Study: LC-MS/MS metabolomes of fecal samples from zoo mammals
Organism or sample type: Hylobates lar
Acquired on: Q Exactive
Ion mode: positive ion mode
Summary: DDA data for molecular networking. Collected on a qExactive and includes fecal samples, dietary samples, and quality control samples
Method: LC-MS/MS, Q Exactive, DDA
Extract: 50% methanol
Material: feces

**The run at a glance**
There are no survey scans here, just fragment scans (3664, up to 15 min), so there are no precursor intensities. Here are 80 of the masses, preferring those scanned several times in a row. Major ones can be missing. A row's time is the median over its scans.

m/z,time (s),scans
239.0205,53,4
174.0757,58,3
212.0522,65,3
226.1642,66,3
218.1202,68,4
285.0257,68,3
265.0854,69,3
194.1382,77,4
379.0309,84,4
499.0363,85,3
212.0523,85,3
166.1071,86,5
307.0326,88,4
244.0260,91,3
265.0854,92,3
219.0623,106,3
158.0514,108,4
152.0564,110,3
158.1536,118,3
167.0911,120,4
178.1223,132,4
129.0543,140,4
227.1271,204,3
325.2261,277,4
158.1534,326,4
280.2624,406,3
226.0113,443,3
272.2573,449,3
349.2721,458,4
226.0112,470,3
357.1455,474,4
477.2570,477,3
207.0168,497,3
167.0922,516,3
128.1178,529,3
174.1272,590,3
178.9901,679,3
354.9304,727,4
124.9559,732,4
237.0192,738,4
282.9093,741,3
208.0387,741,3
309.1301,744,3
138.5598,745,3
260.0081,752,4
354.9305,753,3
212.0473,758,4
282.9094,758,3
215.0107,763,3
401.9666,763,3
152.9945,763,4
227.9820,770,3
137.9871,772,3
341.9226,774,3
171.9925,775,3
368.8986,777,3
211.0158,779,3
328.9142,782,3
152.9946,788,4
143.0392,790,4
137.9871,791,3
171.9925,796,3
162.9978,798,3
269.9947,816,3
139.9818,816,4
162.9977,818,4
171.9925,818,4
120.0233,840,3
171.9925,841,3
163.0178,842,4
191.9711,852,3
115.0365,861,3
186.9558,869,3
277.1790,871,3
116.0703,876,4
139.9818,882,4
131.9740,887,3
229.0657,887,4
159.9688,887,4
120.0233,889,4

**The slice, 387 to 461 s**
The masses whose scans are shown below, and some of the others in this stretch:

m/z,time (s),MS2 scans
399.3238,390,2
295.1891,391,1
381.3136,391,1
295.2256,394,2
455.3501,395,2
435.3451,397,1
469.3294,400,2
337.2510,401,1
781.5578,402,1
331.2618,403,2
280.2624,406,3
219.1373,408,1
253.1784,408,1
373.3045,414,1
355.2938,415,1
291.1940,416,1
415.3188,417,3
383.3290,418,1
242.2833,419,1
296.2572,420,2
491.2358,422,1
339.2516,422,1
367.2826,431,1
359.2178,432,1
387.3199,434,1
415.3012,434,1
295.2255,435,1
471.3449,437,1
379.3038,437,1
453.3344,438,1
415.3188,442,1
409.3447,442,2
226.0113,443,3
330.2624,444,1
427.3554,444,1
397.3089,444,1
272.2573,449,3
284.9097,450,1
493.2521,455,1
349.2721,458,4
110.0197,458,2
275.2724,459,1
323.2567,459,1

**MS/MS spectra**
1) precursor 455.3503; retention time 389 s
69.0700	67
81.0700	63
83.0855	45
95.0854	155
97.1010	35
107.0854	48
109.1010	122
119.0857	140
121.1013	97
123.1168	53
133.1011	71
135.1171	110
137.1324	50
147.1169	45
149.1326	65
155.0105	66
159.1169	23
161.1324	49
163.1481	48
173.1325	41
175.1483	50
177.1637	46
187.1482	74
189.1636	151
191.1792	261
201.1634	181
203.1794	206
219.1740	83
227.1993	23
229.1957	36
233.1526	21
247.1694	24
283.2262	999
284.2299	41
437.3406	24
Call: Fragments: 283.2262 C17H31O3+, 203.1794 C15H23+, 201.1634 C15H21+, 191.1792 C14H23+. Composition C30H47O3+; not identified further.

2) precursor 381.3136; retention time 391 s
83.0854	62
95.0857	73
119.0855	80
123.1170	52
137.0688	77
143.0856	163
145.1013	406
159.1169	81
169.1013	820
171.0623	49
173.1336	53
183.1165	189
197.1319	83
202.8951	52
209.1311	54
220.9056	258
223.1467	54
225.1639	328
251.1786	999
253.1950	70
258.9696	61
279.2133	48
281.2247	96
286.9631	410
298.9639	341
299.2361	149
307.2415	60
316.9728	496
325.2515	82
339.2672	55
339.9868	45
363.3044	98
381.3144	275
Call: Assigned product ions: 251.1786 C19H23+, 225.1639 C17H21+, 183.1165 C14H15+, 169.1013 C13H13+, 145.1013 C11H13+, 143.0856 C11H11+. Ion formula probably C27H41O+. Likely class: Steroids and steroid derivatives.

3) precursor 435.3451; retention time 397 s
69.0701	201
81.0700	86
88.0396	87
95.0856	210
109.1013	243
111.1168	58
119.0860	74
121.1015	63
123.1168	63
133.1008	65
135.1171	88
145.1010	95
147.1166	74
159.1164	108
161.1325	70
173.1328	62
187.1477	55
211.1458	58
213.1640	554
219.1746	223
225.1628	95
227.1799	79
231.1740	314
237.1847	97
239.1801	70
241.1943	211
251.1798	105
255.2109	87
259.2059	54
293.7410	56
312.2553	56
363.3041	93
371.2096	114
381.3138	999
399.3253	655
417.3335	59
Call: Composition C27H47O4+; not identified further.

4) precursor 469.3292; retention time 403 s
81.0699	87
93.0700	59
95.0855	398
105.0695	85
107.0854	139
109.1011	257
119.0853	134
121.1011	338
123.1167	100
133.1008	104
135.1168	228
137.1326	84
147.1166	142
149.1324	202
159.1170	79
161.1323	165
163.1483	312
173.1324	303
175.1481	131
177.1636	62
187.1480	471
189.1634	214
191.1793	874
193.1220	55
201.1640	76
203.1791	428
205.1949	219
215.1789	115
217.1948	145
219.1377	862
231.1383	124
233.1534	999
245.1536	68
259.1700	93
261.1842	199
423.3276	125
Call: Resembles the [M+H-H2O]+ spectrum of 3-O-acetyl-11-hydroxy-beta-boswellic acid (CC(=O)OC1CCC2(C)C(CCC3(C)C2C(O)C=C2C4C(C)C(C)CCC4(C)CCC23C)C1(C)C(=O)O, m/z 497.3625); the precursor differs by -C2H4. That gives C30H45O4+. The scaffold is a hypothesis.

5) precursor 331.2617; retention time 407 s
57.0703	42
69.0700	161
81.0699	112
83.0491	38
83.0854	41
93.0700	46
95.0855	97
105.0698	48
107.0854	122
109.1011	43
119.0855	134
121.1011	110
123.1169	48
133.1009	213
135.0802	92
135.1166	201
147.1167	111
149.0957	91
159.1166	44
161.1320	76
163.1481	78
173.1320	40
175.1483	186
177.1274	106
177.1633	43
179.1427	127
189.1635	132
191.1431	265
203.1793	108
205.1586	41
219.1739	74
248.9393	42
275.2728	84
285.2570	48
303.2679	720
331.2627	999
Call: Composition C22H35O2+; not identified further.

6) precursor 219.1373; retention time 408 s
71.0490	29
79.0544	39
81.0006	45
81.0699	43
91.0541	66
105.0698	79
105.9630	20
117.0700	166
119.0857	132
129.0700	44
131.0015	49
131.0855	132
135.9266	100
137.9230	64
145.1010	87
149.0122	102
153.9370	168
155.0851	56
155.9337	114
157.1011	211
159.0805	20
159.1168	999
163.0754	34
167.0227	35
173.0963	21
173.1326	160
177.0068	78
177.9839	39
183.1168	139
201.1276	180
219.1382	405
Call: Composition C14H19O2+; not identified further.

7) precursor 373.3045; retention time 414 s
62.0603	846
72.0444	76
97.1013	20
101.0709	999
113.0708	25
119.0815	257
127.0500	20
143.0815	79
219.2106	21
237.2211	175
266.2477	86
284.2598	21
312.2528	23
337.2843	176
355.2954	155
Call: Ion C20H41N2O4+, likely [M+H]+ of C20H40N2O4; structure open. Likely class: Carboxylic acids and derivatives.
Chance of each structure for C20H40N2O4 [M+H]+:
- 20% CCCCCCCCCCCCCC(O)CC(=O)NCC(=O)NCCO (in silico)
- 80% something else

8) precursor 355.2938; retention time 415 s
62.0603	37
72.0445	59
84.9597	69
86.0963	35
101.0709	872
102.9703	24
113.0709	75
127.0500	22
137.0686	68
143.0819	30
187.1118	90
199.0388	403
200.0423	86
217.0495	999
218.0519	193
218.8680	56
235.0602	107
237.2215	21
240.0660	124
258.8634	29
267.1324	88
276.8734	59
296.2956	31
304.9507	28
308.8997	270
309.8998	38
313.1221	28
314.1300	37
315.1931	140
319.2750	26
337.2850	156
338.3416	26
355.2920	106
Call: Composition C20H39N2O3+; not identified further. Another ion of the same compound would help confirm this. Much of the strong signal is not assigned to this ion.

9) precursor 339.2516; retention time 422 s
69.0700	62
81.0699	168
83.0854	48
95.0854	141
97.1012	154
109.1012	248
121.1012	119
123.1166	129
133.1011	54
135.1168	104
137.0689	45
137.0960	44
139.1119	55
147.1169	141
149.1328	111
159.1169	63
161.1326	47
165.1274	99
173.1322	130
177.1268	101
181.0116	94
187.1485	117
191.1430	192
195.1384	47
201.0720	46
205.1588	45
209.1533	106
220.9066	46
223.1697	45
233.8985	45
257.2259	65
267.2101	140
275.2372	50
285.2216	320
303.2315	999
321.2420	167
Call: Composition C20H35O4+; not identified further.

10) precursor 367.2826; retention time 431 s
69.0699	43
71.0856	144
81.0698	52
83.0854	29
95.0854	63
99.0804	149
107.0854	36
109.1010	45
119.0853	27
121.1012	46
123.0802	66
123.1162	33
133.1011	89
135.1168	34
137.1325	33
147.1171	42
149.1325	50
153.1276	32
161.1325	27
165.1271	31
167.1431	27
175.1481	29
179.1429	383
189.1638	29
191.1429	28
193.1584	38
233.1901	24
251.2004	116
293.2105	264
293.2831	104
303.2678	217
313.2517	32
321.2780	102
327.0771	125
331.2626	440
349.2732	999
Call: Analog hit: FA 18:2;O | [M+H]+ | delta +70.0419 | +C4H6O. Formula C22H38O4, [M+H]+. The formula is firmer than the structure.

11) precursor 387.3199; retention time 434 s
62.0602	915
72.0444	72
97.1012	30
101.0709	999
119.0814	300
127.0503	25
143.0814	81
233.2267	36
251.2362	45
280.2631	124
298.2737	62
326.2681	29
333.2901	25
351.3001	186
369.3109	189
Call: Ion C21H43N2O4+, likely [M+H]+ of C21H42N2O4; structure open. Likely class: Carboxylic acids and derivatives.

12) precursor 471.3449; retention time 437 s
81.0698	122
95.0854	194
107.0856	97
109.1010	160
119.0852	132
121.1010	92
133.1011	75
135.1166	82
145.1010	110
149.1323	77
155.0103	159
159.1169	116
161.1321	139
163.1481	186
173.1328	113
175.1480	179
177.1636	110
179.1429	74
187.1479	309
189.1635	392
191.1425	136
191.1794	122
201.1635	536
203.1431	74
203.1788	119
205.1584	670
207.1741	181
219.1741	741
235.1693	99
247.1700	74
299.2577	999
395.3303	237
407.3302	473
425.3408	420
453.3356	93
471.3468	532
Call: Composition C30H47O4+; not identified further. Likely class: Prenol lipids.

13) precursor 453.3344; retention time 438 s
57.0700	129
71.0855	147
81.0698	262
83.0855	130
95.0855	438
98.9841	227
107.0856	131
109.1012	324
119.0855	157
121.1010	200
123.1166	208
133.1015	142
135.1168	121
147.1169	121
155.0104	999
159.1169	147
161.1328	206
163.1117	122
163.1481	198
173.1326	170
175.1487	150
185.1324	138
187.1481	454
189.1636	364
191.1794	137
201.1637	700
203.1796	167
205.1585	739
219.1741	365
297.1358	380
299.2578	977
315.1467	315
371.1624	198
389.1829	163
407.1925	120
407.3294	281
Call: Peaks explained: 299.2578 C18H35O3+, 205.1585 C14H21O+, 201.1637 C15H21+, 187.1481 C14H19+. Composition C30H45O3+; not identified further.
Chance of each structure for C30H46O4 [M+H-H2O]+:
- 11% enoxolone, CC1(C(=O)O)CCC2(C)CCC3(C)C(=CC(=O)C4C5(C)CCC(O)C(C)(C)C5CCC43C)C2C1
- 89% something else

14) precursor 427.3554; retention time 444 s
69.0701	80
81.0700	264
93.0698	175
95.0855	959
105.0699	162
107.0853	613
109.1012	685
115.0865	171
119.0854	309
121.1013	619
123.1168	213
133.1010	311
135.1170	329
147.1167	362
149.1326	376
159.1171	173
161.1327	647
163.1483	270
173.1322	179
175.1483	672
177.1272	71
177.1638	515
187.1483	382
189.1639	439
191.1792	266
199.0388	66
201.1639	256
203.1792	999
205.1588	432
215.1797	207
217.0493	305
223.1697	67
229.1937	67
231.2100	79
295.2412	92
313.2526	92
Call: Composition C29H47O2+; not identified further.

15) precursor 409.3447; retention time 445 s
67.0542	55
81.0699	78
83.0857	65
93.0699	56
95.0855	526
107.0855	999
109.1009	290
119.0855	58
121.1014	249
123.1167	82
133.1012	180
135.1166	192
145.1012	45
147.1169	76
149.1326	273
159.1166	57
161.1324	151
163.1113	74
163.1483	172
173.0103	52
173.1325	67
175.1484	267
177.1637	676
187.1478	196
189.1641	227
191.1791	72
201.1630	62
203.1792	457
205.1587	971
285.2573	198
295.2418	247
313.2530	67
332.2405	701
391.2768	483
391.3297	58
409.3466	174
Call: Composition C29H45O+; not identified further.
Chance of each structure for C29H44O [M+H]+:
- 16% 24-Norursa-3,12-dien-11-one, CC1=CCCC2(C)C1CCC1(C)C2C(=O)C=C2C3C(C)C(C)CCC3(C)CCC21C
- 3% CC1(C)CCC2=C(C1)C1=CCC3C4(C)CCC(=O)C(C)(C)C4CCC3(C)C1(C)CC2 (in silico)
- 81% something else

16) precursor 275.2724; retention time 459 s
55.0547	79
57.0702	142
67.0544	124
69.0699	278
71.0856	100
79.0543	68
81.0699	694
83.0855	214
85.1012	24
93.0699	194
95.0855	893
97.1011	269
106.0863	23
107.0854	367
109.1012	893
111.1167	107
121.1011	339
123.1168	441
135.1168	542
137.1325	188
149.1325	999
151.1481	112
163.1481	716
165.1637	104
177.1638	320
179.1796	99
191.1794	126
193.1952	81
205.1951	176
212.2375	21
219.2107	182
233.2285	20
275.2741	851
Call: Composition C20H35+; not identified further.

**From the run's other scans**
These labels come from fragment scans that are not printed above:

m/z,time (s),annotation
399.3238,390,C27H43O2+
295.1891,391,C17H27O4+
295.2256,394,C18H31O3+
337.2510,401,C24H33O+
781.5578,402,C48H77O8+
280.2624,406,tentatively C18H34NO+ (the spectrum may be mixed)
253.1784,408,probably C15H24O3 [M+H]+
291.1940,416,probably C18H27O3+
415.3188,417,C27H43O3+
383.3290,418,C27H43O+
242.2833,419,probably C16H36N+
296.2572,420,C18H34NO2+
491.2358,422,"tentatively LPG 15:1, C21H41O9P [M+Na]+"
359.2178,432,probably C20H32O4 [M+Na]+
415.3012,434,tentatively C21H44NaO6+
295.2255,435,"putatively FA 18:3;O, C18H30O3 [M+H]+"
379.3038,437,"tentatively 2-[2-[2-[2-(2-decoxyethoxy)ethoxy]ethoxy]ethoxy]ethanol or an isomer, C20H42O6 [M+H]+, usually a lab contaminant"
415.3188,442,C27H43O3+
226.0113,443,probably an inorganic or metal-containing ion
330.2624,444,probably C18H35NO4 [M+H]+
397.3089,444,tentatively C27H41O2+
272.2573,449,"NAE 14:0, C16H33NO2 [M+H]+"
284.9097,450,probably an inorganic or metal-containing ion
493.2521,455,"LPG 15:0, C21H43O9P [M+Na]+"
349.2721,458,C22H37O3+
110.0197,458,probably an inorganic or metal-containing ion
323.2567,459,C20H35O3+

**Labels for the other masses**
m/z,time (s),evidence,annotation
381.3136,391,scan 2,tentatively C27H41O+
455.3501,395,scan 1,C30H47O3+
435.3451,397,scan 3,C27H47O4+
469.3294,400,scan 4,C30H45O4+
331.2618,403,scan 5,C22H35O2+
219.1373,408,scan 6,C14H19O2+
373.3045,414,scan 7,probably C20H40N2O4 [M+H]+
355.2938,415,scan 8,probably C20H39N2O3+ (the spectrum may be mixed)
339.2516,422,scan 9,C20H35O4+
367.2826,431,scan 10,probably C22H38O4 [M+H]+
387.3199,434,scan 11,probably C21H42N2O4 [M+H]+
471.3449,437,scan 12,C30H47O4+
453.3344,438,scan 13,C30H45O3+
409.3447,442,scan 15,C29H45O+
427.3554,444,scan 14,C29H47O2+
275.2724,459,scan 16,C20H35+